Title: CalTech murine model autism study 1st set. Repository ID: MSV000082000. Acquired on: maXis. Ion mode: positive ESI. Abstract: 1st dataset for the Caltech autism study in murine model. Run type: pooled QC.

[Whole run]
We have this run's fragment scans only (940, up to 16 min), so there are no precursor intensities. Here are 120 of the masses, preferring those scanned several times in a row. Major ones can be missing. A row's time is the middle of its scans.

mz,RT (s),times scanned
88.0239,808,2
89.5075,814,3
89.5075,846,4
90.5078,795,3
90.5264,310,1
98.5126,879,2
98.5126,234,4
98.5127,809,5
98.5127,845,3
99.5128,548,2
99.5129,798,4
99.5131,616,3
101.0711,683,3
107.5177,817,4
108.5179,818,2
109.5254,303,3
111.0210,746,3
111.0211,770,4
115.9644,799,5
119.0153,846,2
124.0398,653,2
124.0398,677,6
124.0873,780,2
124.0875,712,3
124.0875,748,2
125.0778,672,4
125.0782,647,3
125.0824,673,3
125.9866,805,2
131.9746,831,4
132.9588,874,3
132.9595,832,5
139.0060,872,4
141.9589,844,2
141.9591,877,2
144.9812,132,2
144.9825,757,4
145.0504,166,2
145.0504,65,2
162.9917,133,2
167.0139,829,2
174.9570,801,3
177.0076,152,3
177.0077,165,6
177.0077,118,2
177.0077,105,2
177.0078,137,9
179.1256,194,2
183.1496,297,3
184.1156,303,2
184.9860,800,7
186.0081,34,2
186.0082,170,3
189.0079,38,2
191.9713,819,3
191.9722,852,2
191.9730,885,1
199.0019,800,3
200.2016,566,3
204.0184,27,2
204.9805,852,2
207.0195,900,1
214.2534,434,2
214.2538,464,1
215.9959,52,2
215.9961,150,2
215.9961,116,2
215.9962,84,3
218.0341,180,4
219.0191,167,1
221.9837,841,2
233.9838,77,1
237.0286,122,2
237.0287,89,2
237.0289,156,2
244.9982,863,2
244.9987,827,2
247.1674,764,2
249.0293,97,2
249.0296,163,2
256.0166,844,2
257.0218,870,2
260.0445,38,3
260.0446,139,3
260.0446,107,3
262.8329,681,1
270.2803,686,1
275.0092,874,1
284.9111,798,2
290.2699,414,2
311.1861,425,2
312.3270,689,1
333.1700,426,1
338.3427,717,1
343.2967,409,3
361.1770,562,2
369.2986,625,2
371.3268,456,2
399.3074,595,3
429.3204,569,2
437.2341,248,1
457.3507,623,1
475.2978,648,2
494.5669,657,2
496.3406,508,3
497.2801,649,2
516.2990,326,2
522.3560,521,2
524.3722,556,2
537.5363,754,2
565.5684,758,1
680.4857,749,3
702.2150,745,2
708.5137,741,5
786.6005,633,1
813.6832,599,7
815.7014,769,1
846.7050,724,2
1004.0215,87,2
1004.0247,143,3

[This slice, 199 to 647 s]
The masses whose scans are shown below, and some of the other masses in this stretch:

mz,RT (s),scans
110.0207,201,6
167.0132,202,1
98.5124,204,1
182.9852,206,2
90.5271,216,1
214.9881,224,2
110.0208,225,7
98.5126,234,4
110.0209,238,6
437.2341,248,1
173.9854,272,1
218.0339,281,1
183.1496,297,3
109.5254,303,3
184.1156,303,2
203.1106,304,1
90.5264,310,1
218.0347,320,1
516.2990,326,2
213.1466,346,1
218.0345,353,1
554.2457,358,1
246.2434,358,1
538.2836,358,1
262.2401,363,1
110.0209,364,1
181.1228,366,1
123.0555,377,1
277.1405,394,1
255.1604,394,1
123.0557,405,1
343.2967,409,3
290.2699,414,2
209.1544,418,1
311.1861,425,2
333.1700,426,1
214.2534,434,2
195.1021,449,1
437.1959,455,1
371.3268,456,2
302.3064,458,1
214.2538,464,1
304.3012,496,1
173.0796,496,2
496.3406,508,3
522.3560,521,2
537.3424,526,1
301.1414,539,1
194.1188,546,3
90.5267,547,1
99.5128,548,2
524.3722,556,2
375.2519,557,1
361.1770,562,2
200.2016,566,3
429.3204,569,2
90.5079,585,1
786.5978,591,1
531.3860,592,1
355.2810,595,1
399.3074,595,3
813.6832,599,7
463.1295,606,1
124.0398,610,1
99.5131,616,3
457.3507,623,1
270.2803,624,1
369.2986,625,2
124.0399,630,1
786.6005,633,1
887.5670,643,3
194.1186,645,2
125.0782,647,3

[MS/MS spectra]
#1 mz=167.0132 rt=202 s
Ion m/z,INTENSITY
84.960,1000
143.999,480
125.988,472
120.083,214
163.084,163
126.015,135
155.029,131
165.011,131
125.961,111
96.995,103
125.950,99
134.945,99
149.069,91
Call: Reads as inorganic or metal-containing ion. This scan alone may not settle the call.

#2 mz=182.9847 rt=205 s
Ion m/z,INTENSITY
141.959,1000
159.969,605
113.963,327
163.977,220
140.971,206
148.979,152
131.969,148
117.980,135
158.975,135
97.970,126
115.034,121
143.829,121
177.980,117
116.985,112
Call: Reads as inorganic or metal-containing ion.

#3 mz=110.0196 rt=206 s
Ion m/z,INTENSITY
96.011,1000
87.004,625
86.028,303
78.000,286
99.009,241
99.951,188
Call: Reads as inorganic or metal-containing ion. This scan alone may not settle the call.

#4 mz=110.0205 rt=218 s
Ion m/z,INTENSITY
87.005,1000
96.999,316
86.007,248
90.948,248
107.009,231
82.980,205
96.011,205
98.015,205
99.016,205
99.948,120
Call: Reads as inorganic or metal-containing ion. This scan alone may not settle the call.

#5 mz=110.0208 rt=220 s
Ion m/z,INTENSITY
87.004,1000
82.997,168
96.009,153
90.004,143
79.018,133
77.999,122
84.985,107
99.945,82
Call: Reads as inorganic or metal-containing ion. This scan alone may not settle the call.

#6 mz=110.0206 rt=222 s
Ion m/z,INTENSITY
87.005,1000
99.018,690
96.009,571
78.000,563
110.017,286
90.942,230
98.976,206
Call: Reads as inorganic or metal-containing ion. This scan alone may not settle the call.

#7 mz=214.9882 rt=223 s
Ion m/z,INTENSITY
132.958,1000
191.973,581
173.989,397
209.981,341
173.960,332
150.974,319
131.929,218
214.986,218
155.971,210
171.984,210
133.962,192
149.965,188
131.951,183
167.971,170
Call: Reads as inorganic or metal-containing ion. This scan alone may not settle the call.

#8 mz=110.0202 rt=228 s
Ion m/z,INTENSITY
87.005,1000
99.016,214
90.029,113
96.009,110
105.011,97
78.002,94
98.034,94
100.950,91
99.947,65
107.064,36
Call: Reads as inorganic or metal-containing ion. This scan alone may not settle the call.

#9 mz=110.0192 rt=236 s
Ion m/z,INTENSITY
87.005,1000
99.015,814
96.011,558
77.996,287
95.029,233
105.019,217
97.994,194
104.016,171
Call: Reads as inorganic or metal-containing ion.

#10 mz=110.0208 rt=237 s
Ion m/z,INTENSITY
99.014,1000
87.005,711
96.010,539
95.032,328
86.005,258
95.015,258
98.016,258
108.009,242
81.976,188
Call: Reads as inorganic or metal-containing ion. This scan alone may not settle the call.

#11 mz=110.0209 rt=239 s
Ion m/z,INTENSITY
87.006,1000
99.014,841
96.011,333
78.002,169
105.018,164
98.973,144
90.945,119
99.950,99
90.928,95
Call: Reads as inorganic or metal-containing ion. This scan alone may not settle the call.

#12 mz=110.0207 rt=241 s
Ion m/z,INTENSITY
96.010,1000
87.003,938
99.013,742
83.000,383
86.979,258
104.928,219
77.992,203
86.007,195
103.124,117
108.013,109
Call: Reads as inorganic or metal-containing ion. This scan alone may not settle the call.

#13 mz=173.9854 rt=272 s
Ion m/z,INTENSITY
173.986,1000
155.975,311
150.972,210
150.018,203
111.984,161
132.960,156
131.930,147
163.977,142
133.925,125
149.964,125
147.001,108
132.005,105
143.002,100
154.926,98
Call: Ion formula probably C5H4NO4S+.

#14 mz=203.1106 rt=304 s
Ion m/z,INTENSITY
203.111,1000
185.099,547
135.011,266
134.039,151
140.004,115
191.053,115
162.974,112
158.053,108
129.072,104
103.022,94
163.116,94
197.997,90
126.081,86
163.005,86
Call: Losses from the precursor: H2O to 185.099, C2H7N to 158.053.

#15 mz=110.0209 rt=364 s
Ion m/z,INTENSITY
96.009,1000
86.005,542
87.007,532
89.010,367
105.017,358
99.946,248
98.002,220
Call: Unassigned.

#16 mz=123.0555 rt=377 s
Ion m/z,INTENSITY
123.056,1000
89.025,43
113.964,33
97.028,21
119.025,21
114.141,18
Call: Ion formula probably C6H7N2O+. This scan alone may not settle the call.

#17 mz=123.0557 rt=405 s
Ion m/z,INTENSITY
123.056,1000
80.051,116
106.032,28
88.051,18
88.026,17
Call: Ion formula probably C6H7N2O+. This scan alone may not settle the call.

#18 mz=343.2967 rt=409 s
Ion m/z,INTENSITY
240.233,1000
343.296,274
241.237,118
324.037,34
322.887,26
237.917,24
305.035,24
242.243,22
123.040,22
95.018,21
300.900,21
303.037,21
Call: Ion formula C19H39N2O3+; adduct and structure open. Likely class: Carboxylic acids and derivatives. This scan alone may not settle the call.
Peak formulas, by exact mass: 240.233: C15H30NO+; 343.296: C19H39N2O3+ (precursor)

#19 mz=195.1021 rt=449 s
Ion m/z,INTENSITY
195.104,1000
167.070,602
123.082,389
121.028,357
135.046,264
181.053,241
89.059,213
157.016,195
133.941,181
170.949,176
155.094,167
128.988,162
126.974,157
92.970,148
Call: Losses from the precursor: C2H4 to 167.070.

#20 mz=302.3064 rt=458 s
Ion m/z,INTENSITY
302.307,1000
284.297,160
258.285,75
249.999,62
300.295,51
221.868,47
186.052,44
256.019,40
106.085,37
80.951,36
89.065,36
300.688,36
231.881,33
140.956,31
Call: Ion formula probably C18H40NO2+.

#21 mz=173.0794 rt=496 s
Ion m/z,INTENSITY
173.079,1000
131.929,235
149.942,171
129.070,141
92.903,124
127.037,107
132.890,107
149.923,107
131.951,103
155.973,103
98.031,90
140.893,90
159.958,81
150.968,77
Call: Losses from the precursor: C2H6O to 127.037.

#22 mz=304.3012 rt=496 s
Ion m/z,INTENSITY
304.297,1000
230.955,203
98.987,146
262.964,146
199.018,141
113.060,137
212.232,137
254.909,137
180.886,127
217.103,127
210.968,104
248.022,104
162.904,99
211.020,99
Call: Ion formula probably C21H38N+. This scan alone may not settle the call. Some main peaks are unassigned, so the spectrum may be mixed.

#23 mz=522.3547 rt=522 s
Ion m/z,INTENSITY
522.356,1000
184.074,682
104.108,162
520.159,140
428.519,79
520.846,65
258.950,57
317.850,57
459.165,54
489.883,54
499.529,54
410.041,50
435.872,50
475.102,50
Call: Ion formula C26H53NO7P+; adduct and structure open. Likely class: Glycerophospholipids.

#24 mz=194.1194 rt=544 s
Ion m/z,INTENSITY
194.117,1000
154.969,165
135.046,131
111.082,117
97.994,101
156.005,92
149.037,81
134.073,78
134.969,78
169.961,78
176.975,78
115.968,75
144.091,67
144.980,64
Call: Losses from the precursor: C3H9N to 135.046.

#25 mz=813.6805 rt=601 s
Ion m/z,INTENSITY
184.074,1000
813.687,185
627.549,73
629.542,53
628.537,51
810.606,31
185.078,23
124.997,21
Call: Lipid: SM 42:2;O2 (C47H93N2O6P, [M+H]+). Sum composition; the individual chains are not resolved.
Peak formulas, by exact mass: 627.549: C38H76O4P+; 813.687: C47H94N2O6P+ (precursor)

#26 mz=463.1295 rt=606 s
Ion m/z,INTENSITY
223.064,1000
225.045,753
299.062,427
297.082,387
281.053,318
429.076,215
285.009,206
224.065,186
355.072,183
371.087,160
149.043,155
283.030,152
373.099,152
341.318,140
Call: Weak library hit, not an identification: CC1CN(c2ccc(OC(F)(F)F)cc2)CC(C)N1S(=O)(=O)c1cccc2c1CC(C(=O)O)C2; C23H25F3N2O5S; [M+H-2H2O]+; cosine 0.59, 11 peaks.

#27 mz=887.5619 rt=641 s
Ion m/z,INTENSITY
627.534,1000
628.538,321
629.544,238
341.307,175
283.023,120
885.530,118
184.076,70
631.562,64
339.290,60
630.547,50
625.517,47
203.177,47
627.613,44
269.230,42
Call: Ion C47H84O13P+, likely [M+H]+ of C47H83O13P; structure open. Likely class: Glycerophospholipids.
Peak formulas, by exact mass: 339.290: C21H39O3+; 627.534: C41H71O4+; 631.562: C41H75O4+

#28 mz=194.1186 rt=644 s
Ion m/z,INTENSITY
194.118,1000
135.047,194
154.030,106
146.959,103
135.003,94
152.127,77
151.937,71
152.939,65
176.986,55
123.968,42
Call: Ion formula probably C11H16NO2+. This scan alone may not settle the call.

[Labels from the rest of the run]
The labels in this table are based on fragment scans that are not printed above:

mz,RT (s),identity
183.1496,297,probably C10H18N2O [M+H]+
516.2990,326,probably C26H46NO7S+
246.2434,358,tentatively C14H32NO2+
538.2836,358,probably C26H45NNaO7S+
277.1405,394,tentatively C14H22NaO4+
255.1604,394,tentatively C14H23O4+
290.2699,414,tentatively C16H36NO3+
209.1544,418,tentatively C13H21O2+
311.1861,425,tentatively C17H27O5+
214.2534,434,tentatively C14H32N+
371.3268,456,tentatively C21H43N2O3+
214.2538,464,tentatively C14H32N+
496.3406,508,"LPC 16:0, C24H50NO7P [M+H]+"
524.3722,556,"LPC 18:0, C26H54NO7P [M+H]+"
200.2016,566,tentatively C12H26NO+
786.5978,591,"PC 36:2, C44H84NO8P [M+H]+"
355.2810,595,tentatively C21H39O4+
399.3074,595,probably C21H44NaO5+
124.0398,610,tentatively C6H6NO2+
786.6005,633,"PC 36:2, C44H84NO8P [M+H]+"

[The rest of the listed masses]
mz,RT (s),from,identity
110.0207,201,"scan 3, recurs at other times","probably an inorganic or metal-containing ion (perhaps background, or a peak's tail)"
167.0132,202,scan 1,probably an inorganic or metal-containing ion
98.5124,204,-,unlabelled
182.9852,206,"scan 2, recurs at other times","probably an inorganic or metal-containing ion (perhaps background, or a peak's tail)"
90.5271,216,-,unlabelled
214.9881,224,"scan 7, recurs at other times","probably an inorganic or metal-containing ion (perhaps background, or a peak's tail)"
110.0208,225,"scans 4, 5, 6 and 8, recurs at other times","probably an inorganic or metal-containing ion (perhaps background, or a peak's tail)"
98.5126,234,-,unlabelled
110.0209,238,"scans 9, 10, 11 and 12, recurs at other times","probably an inorganic or metal-containing ion (perhaps background, or a peak's tail)"
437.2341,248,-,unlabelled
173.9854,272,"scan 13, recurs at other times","tentatively C5H4NO4S+ (perhaps background, or a peak's tail)"
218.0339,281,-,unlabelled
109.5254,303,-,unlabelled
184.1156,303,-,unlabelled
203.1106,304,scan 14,unlabelled
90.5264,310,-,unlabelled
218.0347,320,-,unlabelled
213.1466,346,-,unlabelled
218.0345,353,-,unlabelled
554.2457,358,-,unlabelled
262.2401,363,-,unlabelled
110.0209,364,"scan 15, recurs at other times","unlabelled (perhaps background, or a peak's tail)"
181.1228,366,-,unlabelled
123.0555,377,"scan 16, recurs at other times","tentatively C6H7N2O+ (perhaps background, or a peak's tail)"
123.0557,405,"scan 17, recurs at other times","tentatively C6H7N2O+ (perhaps background, or a peak's tail)"
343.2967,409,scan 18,probably C19H39N2O3+
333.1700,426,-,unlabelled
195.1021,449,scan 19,unlabelled
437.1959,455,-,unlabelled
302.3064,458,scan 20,tentatively C18H40NO2+
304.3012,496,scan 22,tentatively C21H38N+ (the spectrum may be mixed)
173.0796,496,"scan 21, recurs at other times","unlabelled (perhaps background, or a peak's tail)"
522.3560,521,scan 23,C26H53NO7P+
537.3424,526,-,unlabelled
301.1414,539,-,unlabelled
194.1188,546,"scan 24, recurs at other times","unlabelled (perhaps background, or a peak's tail)"
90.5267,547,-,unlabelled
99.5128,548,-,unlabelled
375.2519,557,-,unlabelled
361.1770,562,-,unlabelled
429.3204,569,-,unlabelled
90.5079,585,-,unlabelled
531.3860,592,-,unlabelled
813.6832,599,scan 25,"SM 42:2;O2, C47H93N2O6P [M+H]+"
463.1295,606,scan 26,unlabelled
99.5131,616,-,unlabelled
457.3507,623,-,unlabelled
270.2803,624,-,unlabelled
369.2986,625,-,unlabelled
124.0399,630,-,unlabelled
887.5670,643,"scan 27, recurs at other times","probably C47H83O13P [M+H]+ (perhaps background, or a peak's tail)"
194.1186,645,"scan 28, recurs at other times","tentatively C11H16NO2+ (perhaps background, or a peak's tail)"
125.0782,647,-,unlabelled